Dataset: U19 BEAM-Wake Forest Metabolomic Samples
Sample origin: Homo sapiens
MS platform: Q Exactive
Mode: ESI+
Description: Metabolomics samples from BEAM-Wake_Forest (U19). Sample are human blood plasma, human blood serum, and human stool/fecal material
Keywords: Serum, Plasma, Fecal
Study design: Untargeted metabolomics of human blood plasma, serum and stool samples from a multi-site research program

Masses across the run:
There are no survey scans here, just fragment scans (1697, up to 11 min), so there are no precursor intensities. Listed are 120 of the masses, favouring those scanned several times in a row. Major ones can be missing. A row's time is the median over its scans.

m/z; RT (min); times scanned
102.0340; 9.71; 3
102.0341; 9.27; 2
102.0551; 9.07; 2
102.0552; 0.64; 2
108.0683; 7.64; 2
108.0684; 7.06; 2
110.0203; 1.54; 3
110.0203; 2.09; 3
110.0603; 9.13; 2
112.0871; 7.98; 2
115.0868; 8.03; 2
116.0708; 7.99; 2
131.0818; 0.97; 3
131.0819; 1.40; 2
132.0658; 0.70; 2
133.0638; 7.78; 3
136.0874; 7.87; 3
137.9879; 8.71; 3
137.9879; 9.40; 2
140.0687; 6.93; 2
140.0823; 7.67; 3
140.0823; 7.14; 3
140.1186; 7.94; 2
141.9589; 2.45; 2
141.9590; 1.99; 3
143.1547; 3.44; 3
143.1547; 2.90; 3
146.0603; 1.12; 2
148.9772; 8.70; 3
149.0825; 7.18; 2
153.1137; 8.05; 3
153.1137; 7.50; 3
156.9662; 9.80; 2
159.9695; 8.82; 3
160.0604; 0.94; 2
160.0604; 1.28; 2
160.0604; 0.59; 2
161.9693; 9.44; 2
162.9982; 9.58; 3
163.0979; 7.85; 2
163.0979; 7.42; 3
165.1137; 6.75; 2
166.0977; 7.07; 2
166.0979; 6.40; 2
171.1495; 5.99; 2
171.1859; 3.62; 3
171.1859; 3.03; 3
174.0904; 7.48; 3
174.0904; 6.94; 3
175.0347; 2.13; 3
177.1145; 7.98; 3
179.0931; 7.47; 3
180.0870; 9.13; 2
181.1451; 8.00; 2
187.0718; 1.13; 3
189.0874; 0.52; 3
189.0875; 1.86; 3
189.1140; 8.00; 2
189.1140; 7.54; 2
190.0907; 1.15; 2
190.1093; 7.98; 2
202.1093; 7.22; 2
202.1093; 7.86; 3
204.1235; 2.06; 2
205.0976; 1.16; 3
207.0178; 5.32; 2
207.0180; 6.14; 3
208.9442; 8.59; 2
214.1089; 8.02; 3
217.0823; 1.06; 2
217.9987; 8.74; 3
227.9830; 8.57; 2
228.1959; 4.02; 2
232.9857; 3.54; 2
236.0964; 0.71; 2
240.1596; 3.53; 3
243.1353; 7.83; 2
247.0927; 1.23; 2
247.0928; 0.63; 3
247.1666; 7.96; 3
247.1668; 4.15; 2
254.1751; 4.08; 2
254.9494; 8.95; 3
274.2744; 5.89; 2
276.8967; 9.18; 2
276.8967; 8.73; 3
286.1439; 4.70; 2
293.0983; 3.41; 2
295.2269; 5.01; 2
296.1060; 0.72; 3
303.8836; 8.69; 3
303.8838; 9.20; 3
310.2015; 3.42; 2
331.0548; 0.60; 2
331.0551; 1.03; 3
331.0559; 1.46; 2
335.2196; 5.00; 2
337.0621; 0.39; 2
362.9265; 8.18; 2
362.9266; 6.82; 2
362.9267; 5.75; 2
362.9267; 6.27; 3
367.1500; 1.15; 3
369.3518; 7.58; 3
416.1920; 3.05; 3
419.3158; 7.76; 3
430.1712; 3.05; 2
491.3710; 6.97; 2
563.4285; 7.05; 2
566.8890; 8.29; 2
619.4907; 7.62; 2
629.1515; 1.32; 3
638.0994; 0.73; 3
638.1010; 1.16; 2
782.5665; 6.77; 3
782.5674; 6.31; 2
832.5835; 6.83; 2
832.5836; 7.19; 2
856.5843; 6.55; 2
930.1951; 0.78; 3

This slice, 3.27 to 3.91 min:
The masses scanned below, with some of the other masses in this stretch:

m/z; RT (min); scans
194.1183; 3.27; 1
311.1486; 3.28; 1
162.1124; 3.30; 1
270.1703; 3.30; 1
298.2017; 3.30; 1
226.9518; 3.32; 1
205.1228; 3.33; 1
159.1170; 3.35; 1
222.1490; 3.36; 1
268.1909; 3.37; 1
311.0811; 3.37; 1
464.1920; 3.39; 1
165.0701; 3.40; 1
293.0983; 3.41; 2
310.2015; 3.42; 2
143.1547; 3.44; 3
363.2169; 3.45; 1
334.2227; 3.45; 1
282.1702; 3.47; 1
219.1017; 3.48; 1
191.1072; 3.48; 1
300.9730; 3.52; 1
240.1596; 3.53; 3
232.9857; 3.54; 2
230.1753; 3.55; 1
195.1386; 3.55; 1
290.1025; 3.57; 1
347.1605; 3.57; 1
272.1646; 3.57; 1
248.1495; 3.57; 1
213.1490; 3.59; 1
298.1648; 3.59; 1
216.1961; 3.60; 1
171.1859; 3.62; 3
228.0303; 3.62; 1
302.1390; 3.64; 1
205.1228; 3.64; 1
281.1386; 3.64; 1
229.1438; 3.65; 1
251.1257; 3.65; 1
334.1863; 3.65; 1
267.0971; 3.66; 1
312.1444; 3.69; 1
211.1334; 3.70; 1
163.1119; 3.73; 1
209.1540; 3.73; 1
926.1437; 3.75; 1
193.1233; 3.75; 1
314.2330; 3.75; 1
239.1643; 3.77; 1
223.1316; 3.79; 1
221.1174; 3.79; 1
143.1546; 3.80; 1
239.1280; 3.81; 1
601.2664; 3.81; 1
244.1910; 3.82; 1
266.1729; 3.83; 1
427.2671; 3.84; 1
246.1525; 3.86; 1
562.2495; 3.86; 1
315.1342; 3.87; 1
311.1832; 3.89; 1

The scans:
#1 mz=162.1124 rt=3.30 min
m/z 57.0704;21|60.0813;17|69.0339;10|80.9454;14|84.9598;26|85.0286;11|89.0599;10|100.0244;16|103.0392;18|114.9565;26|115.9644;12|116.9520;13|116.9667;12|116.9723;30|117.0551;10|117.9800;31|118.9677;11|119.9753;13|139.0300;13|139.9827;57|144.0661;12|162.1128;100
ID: Ion formula probably C7H16NO3+. Much of the strong signal is not assigned to this ion.

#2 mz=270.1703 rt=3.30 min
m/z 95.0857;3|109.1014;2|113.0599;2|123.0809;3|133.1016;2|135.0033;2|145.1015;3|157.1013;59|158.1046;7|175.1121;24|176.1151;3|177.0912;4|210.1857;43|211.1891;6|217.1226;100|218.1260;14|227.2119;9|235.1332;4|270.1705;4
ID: The ion is C14H24NO4+.
Assigned peaks:
- 270.1705: C14H24NO4+ (precursor)
- 217.1226: C14H17O2+
- 177.0912: C11H13O2+
- 175.1121: C12H15O+
- 157.1013: C12H13+

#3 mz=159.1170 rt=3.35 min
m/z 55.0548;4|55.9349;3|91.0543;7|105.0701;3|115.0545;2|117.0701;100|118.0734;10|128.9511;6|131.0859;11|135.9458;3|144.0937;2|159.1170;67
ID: The ion is C12H15+. Possibly formed in the source.
Assigned peaks:
- 159.1170: C12H15+ (precursor)
- 131.0859: C10H11+
- 117.0701: C9H9+
- 91.0543: C7H7+

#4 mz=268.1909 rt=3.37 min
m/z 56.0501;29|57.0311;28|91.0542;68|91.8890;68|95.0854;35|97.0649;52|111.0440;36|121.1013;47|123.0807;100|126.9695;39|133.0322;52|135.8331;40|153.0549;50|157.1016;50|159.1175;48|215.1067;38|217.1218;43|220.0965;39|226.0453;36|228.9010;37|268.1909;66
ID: The ion is C15H26NO3+.
Assigned peaks:
- 268.1909: C15H26NO3+ (precursor)
- 159.1175: C12H15+
- 157.1016: C12H13+
- 153.0549: C8H9O3+
- 123.0807: C8H11O+
- 121.1013: C9H13+
- 111.0440: C6H7O2+
- 97.0649: C6H9O+
- 95.0854: C7H11+
- 91.0542: C7H7+
- 56.0501: C3H6N+

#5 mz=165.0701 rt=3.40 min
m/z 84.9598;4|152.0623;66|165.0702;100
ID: The ion is C13H9+.
Assigned peaks:
- 165.0702: C13H9+ (precursor)
- 152.0623: C12H8+•

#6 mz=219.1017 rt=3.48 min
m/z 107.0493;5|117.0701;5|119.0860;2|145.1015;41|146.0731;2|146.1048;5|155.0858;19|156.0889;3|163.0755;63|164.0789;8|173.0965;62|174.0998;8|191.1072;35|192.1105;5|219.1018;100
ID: The ion is C13H15O3+. Class: Phenylpropanoic acids.
Assigned peaks:
- 219.1018: C13H15O3+ (precursor)
- 191.1072: C12H15O2+
- 173.0965: C12H13O+
- 163.0755: C10H11O2+
- 155.0858: C12H11+
- 145.1015: C11H13+
- 117.0701: C9H9+
- 107.0493: C7H7O+

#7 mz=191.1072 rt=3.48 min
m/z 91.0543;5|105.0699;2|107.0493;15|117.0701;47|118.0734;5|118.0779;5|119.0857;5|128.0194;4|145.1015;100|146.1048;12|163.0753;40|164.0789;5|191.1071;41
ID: The ion is C12H15O2+. Possibly formed in the source.
Assigned peaks:
- 191.1071: C12H15O2+ (precursor)
- 163.0753: C10H11O2+
- 145.1015: C11H13+
- 119.0857: C9H11+
- 117.0701: C9H9+
- 107.0493: C7H7O+
- 91.0543: C7H7+

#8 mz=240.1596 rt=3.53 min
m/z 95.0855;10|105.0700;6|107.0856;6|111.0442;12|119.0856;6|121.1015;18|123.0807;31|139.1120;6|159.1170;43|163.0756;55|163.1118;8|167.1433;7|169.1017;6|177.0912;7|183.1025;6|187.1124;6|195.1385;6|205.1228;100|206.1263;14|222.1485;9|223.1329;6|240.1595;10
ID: The ion is C13H22NO3+.
Assigned peaks:
- 240.1595: C13H22NO3+ (precursor)
- 223.1329: C13H19O3+
- 222.1485: C13H20NO2+
- 205.1228: C13H17O2+
- 195.1385: C12H19O2+
- 187.1124: C13H15O+
- 183.1025: C10H15O3+
- 177.0912: C11H13O2+
- 169.1017: C13H13+
- 167.1433: C11H19O+
- 163.1118: C11H15O+
- 163.0756: C10H11O2+
- 159.1170: C12H15+
- 139.1120: C9H15O+
- 123.0807: C8H11O+
- 121.1015: C9H13+
- 119.0856: C9H11+
- 111.0442: C6H7O2+
- 107.0856: C8H11+
- 105.0700: C8H9+
- 95.0855: C7H11+

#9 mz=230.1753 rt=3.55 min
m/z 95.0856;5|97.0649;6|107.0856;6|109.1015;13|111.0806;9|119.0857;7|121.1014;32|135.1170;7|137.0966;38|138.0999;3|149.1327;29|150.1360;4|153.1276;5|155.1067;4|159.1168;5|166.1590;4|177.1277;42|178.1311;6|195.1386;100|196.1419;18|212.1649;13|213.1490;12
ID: C12H24NO3+; most likely C12H20O3 as [M+NH4]+. No structure assigned.
Assigned peaks:
- 213.1490: C12H21O3+
- 212.1649: C12H22NO2+
- 195.1386: C12H19O2+
- 177.1277: C12H17O+
- 159.1168: C12H15+
- 155.1067: C9H15O2+
- 153.1276: C10H17O+
- 149.1327: C11H17+
- 137.0966: C9H13O+
- 135.1170: C10H15+
- 121.1014: C9H13+
- 119.0857: C9H11+
- 111.0806: C7H11O+
- 109.1015: C8H13+
- 107.0856: C8H11+
- 97.0649: C6H9O+
- 95.0856: C7H11+

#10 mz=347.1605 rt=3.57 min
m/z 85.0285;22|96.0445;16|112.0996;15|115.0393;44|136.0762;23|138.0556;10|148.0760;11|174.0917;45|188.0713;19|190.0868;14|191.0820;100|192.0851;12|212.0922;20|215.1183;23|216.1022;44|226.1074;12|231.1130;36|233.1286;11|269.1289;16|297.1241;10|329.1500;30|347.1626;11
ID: Ion formula probably C18H23N2O5+.
Assigned peaks:
- 347.1626: C18H23N2O5+ (precursor)
- 329.1500: C18H21N2O4+
- 297.1241: C17H17N2O3+
- 269.1289: C16H17N2O2+
- 233.1286: C13H17N2O2+
- 231.1130: C13H15N2O2+
- 226.1074: C11H16NO4+
- 216.1022: C13H14NO2+
- 215.1183: C13H15N2O+
- 212.0922: C10H14NO4+
- 191.0820: C10H11N2O2+
- 190.0868: C11H12NO2+
- 188.0713: C11H10NO2+
- 174.0917: C11H12NO+
- 148.0760: C9H10NO+
- 138.0556: C7H8NO2+
- 136.0762: C8H10NO+
- 115.0393: C5H7O3+
- 96.0445: C5H6NO+
- 85.0285: C4H5O2+

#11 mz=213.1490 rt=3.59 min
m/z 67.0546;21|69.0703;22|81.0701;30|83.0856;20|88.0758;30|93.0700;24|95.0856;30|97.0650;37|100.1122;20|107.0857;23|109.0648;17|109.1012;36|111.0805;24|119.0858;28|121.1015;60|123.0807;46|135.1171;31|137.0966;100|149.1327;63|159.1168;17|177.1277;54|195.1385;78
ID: Appears at about the same time as scan 9, and the two masses fit one molecule, C12H20O3, as [M+NH4]+ there and [M+H]+ here. That would make the ion C12H21O3+.
Assigned peaks:
- 195.1385: C12H19O2+
- 177.1277: C12H17O+
- 159.1168: C12H15+
- 149.1327: C11H17+
- 137.0966: C9H13O+
- 135.1171: C10H15+
- 123.0807: C8H11O+
- 121.1015: C9H13+
- 119.0858: C9H11+
- 111.0805: C7H11O+
- 109.1012: C8H13+
- 109.0648: C7H9O+
- 107.0857: C8H11+
- 97.0650: C6H9O+
- 95.0856: C7H11+
- 93.0700: C7H9+
- 83.0856: C6H11+
- 81.0701: C6H9+
- 69.0703: C5H9+
- 67.0546: C5H7+

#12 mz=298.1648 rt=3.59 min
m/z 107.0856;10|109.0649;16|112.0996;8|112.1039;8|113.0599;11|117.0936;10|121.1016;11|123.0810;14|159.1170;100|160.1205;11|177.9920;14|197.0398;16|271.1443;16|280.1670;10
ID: Ion formula probably C15H24NO5+.
Assigned peaks:
- 159.1170: C12H15+
- 123.0810: C8H11O+
- 121.1016: C9H13+
- 113.0599: C6H9O2+
- 109.0649: C7H9O+
- 107.0856: C8H11+

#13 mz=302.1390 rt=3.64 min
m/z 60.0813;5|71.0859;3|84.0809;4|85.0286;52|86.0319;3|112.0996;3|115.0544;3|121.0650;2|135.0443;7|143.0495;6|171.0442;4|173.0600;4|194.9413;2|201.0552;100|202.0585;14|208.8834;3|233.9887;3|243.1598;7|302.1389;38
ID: The ion is C17H20NO4+. Class: Benzodioxoles.
Assigned peaks:
- 302.1389: C17H20NO4+ (precursor)
- 201.0552: C12H9O3+
- 143.0495: C10H7O+
- 135.0443: C8H7O2+
- 85.0286: C4H5O2+
- 60.0813: C3H10N+

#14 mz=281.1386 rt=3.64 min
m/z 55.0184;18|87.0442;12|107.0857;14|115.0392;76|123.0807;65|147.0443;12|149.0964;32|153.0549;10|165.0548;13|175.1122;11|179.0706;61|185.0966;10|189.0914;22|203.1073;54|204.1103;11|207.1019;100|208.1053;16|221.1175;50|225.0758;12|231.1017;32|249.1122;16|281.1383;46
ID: The ion is C15H21O5+.
Assigned peaks:
- 281.1383: C15H21O5+ (precursor)
- 249.1122: C14H17O4+
- 231.1017: C14H15O3+
- 225.0758: C11H13O5+
- 221.1175: C13H17O3+
- 207.1019: C12H15O3+
- 203.1073: C13H15O2+
- 189.0914: C12H13O2+
- 185.0966: C13H13O+
- 179.0706: C10H11O3+
- 175.1122: C12H15O+
- 165.0548: C9H9O3+
- 153.0549: C8H9O3+
- 149.0964: C10H13O+
- 147.0443: C9H7O2+
- 123.0807: C8H11O+
- 115.0392: C5H7O3+
- 107.0857: C8H11+
- 87.0442: C4H7O2+
- 55.0184: C3H3O+

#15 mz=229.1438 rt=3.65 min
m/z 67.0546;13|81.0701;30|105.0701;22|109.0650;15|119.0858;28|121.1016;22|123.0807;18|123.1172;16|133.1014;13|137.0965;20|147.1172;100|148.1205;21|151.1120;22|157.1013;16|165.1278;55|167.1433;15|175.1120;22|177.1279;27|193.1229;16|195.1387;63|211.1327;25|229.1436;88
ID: A weak lead: FA 12:2;O2, C12H20O4, [M+H]+.
Assigned peaks:
- 229.1436: C12H21O4+ (precursor)
- 211.1327: C12H19O3+
- 193.1229: C12H17O2+
- 175.1120: C12H15O+
- 167.1433: C11H19O+
- 165.1278: C11H17O+
- 157.1013: C12H13+
- 151.1120: C10H15O+
- 147.1172: C11H15+
- 137.0965: C9H13O+
- 133.1014: C10H13+
- 123.1172: C9H15+
- 123.0807: C8H11O+
- 121.1016: C9H13+
- 119.0858: C9H11+
- 109.0650: C7H9O+
- 105.0701: C8H9+
- 81.0701: C6H9+
- 67.0546: C5H7+

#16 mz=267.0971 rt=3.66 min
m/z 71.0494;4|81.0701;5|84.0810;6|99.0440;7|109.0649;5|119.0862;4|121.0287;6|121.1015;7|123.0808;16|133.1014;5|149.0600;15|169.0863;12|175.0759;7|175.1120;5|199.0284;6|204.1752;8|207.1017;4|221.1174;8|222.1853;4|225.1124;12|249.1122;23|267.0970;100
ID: By mass alone: 169.0863 C9H13O3+, 123.0808 C8H11O+, 109.0649 C7H9O+, 99.0440 C5H7O2+, 84.0810 C5H10N+, 81.0701 C6H9+, 71.0494 C4H7O+. Possible markers: 84.0810 (lysine or pipecolate immonium).

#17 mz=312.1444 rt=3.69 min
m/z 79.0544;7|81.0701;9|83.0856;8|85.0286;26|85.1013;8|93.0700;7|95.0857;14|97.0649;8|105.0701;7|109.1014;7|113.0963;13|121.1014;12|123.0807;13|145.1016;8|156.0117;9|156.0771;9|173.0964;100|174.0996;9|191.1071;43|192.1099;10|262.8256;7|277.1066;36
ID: Ion formula probably C15H22NO6+.
Assigned peaks:
- 277.1066: C15H17O5+
- 191.1071: C12H15O2+
- 173.0964: C12H13O+
- 145.1016: C11H13+
- 123.0807: C8H11O+
- 121.1014: C9H13+
- 113.0963: C7H13O+
- 109.1014: C8H13+
- 105.0701: C8H9+
- 97.0649: C6H9O+
- 95.0857: C7H11+
- 93.0700: C7H9+
- 85.1013: C6H13+
- 85.0286: C4H5O2+
- 83.0856: C6H11+
- 81.0701: C6H9+
- 79.0544: C6H7+

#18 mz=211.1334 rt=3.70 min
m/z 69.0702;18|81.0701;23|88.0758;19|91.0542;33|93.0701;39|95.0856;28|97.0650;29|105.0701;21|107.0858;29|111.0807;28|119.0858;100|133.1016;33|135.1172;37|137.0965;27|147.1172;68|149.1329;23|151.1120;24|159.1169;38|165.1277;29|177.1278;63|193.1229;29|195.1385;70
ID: Elutes with scan 15, and together they fit one molecule, C12H20O4, as [M+H]+ there and [M+H-H2O]+ here. The ion is then C12H19O3+.
Assigned peaks:
- 193.1229: C12H17O2+
- 165.1277: C11H17O+
- 151.1120: C10H15O+
- 149.1329: C11H17+
- 147.1172: C11H15+
- 137.0965: C9H13O+
- 135.1172: C10H15+
- 133.1016: C10H13+
- 119.0858: C9H11+
- 111.0807: C7H11O+
- 107.0858: C8H11+
- 105.0701: C8H9+
- 97.0650: C6H9O+
- 95.0856: C7H11+
- 93.0701: C7H9+
- 91.0542: C7H7+
- 81.0701: C6H9+
- 69.0702: C5H9+

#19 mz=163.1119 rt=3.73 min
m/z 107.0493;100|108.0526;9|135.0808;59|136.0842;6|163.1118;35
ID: The ion is C11H15O+.
Assigned peaks:
- 163.1118: C11H15O+ (precursor)
- 135.0808: C9H11O+
- 107.0493: C7H7O+

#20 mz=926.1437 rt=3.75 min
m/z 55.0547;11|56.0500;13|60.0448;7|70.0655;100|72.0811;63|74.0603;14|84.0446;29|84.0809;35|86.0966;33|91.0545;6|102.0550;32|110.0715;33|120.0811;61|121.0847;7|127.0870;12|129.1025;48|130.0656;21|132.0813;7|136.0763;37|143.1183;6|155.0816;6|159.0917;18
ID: By mass alone: 159.0917 C10H11N2+, 155.0816 C7H11N2O2+, 143.1183 C7H15N2O+, 136.0763 C8H10NO+, 132.0813 C9H10N+, 130.0656 C9H8N+, 129.1025 C6H13N2O+, 127.0870 C6H11N2O+, 120.0811 C8H10N+, 110.0715 C5H8N3+, 102.0550 C4H8NO2+, 91.0545 C7H7+, 86.0966 C5H12N+, 84.0809 C5H10N+, 84.0446 C4H6NO+, 74.0603 C3H8NO+, 72.0811 C4H10N+, 70.0655 C4H8N+, 60.0448 C2H6NO+, 56.0500 C3H6N+, 55.0547 C4H7+. Possible markers: 159.0917 (tryptophan immonium), 136.0763 (tyrosine immonium), 130.0656 (indole methylene).

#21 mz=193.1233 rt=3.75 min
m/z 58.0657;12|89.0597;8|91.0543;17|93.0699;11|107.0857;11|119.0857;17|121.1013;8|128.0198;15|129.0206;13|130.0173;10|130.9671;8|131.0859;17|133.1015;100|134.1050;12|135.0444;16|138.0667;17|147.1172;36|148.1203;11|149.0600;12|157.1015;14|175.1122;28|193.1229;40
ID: The ion is C12H17O2+.
Assigned peaks:
- 193.1229: C12H17O2+ (precursor)
- 175.1122: C12H15O+
- 157.1015: C12H13+
- 149.0600: C9H9O2+
- 147.1172: C11H15+
- 135.0444: C8H7O2+
- 133.1015: C10H13+
- 131.0859: C10H11+
- 121.1013: C9H13+
- 119.0857: C9H11+
- 107.0857: C8H11+
- 93.0699: C7H9+
- 91.0543: C7H7+
Possible structures (probability):
- Jasmonic acid, CCC=CCC1C(=O)CCC1CC(=O)O as [M+H-H2O]+: 25%
- 3a,4,5,5a,6,7,8,9b-octahydro-3H-benzo[g][1]benzofuran-2-one, O=C1CC2CCC3CCCC=C3C2O1 as [M+H]+: 8%
- something else: 67%

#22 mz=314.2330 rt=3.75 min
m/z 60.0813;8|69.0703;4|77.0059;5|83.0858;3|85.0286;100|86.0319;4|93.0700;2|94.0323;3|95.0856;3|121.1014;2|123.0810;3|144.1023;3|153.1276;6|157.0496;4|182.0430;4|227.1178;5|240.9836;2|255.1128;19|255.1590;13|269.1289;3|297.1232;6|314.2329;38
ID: Level 3: CAR 10:1 | C17H31NO4 | [M+H]+.
Assigned peaks:
- 314.2329: C17H32NO4+ (precursor)
- 255.1590: C14H23O4+
- 153.1276: C10H17O+
- 85.0286: C4H5O2+
- 69.0703: C5H9+
- 60.0813: C3H10N+

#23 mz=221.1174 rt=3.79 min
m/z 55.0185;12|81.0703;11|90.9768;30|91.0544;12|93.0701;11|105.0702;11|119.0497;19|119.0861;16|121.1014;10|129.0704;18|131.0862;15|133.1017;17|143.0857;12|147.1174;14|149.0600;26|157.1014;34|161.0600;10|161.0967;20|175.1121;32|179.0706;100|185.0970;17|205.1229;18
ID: The ion is C13H17O3+.
Assigned peaks:
- 185.0970: C13H13O+
- 179.0706: C10H11O3+
- 175.1121: C12H15O+
- 161.0967: C11H13O+
- 161.0600: C10H9O2+
- 157.1014: C12H13+
- 149.0600: C9H9O2+
- 147.1174: C11H15+
- 143.0857: C11H11+
- 133.1017: C10H13+
- 131.0862: C10H11+
- 129.0704: C10H9+
- 121.1014: C9H13+
- 119.0861: C9H11+
- 119.0497: C8H7O+
- 105.0702: C8H9+
- 93.0701: C7H9+
- 91.0544: C7H7+
- 81.0703: C6H9+
- 55.0185: C3H3O+

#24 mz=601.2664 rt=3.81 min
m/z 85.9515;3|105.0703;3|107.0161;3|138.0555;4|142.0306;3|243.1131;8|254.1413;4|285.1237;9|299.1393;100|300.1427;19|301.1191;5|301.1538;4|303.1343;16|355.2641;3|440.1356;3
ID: C33H37N4O7+; most likely C33H36N4O7 as [M+H]+. No structure assigned. Class: Tetrapyrroles and derivatives.
Assigned peaks:
- 303.1343: C16H19N2O4+
- 301.1191: C16H17N2O4+
- 299.1393: C17H19N2O3+
- 285.1237: C16H17N2O3+
- 243.1131: C14H15N2O2+

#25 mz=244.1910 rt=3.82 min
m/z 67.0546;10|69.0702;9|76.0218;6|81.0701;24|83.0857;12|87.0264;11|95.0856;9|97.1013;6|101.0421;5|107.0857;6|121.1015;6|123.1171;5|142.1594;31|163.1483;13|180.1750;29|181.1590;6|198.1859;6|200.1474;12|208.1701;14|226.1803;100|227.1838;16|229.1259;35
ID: C13H26NO3+; most likely C13H25NO3 as [M+H]+. No structure assigned.
Assigned peaks:
- 226.1803: C13H24NO2+
- 208.1701: C13H22NO+
- 198.1859: C12H24NO+
- 181.1590: C12H21O+
- 180.1750: C12H22N+
- 163.1483: C12H19+
- 142.1594: C9H20N+
- 123.1171: C9H15+
- 121.1015: C9H13+
- 107.0857: C8H11+
- 97.1013: C7H13+
- 95.0856: C7H11+
- 83.0857: C6H11+
- 81.0701: C6H9+
- 69.0702: C5H9+
- 67.0546: C5H7+
Possible structures for C13H25NO3 [M+H]+ (probability):
- 13-amino-13-oxotridecanoic acid, NC(=O)CCCCCCCCCCCC(=O)O (in silico): 21%
- something else: 79%

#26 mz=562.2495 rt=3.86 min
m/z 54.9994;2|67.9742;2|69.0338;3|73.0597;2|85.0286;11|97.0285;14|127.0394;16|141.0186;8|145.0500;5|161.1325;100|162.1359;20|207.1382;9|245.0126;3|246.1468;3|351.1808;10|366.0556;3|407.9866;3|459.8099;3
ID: C25H40NO13+; most likely C25H36O13 as [M+NH4]+. No structure assigned.
Assigned peaks:
- 351.1808: C19H27O6+
- 207.1382: C13H19O2+
- 161.1325: C12H17+
- 145.0500: C6H9O4+
- 141.0186: C6H5O4+
- 127.0394: C6H7O3+
- 97.0285: C5H5O2+
- 85.0286: C4H5O2+

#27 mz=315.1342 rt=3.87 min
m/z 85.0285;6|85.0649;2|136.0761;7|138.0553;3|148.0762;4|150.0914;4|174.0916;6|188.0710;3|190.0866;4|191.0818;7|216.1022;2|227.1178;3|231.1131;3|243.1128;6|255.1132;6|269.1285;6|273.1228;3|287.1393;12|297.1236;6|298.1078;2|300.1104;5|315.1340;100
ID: C17H19N2O4+; most likely C17H18N2O4 as [M+H]+. No structure assigned.
Assigned peaks:
- 315.1340: C17H19N2O4+ (precursor)
- 300.1104: C16H16N2O4+•
- 298.1078: C17H16NO4+
- 297.1236: C17H17N2O3+
- 287.1393: C16H19N2O3+
- 269.1285: C16H17N2O2+
- 255.1132: C15H15N2O2+
- 243.1128: C14H15N2O2+
- 231.1131: C13H15N2O2+
- 227.1178: C14H15N2O+
- 216.1022: C13H14NO2+
- 191.0818: C10H11N2O2+
- 190.0866: C11H12NO2+
- 188.0710: C11H10NO2+
- 174.0916: C11H12NO+
- 150.0914: C9H12NO+
- 148.0762: C9H10NO+
- 138.0553: C7H8NO2+
- 136.0761: C8H10NO+
- 85.0649: C5H9O+
- 85.0285: C4H5O2+

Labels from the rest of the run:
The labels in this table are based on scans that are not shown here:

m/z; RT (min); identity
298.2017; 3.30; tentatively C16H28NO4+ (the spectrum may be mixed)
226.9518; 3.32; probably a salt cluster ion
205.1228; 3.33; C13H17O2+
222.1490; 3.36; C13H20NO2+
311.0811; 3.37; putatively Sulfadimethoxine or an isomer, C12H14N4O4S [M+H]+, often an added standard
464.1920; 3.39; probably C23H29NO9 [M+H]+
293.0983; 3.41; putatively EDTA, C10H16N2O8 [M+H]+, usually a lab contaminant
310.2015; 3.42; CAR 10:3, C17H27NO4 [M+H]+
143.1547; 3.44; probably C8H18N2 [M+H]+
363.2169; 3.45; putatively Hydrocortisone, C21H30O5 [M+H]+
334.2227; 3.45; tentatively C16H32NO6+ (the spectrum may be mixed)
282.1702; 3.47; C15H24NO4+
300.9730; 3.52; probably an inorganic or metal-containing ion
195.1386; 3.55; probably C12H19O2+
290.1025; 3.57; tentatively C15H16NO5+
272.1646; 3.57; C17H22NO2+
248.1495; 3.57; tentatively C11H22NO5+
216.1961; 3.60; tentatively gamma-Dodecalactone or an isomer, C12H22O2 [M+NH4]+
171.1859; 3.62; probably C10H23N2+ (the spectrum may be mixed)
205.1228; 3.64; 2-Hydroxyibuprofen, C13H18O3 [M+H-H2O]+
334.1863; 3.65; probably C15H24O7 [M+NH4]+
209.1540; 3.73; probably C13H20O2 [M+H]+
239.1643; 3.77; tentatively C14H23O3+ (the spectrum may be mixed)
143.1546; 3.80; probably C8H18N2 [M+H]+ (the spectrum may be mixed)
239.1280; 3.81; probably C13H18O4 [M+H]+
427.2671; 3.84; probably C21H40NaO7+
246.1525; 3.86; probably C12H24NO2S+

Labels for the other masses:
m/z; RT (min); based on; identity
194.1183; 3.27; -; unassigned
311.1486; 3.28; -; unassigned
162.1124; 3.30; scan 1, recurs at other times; tentatively C7H16NO3+ (the spectrum may be mixed) (perhaps background, or a peak's tail)
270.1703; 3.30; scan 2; C14H24NO4+
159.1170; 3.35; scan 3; C12H15+
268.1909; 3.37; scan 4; C15H26NO3+
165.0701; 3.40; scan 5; C13H9+
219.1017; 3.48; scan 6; C13H15O3+
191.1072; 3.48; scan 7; C12H15O2+
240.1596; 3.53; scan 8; C13H22NO3+
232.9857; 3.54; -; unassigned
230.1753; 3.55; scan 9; probably C12H20O3 [M+NH4]+
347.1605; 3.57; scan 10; tentatively C18H23N2O5+
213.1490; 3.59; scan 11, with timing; probably [M+H]+ of the molecule that gives 230.1753 (C12H20O3)
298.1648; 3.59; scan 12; tentatively C15H24NO5+
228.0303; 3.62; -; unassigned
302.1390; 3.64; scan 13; C17H20NO4+
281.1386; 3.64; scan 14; C15H21O5+
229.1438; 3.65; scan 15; tentatively FA 12:2;O2, C12H20O4 [M+H]+
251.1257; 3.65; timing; probably [M+Na]+ of the molecule that gives 229.1438 (tentatively FA 12:2;O2)
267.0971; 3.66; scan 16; unassigned
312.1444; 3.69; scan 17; tentatively C15H22NO6+
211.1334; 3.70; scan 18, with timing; probably [M+H-H2O]+ of the molecule that gives 229.1438 (tentatively FA 12:2;O2)
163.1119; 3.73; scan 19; C11H15O+
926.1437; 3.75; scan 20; unassigned
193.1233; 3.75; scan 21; C12H17O2+
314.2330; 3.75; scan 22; CAR 10:1, C17H31NO4 [M+H]+
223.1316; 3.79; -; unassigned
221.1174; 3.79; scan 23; C13H17O3+
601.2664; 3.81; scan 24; probably C33H36N4O7 [M+H]+
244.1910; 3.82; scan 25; probably C13H25NO3 [M+H]+
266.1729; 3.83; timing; probably [M+Na]+ of the molecule that gives 244.1910 (C13H25NO3)
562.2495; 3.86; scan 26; probably C25H36O13 [M+NH4]+
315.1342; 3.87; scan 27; probably C17H18N2O4 [M+H]+
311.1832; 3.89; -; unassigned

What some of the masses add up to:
- At 3.55 min, 2 masses probably come from one molecule, C12H20O3: 230.1753 [M+NH4]+ and 213.1490 [M+H]+.
- At 3.65 min, 3 masses probably come from one molecule, tentatively FA 12:2;O2 (C12H20O4): 229.1438 [M+H]+, 251.1257 [M+Na]+ and 211.1334 [M+H-H2O]+.
- At 3.82 min, 2 masses probably come from one molecule, C13H25NO3: 244.1910 [M+H]+ and 266.1729 [M+Na]+.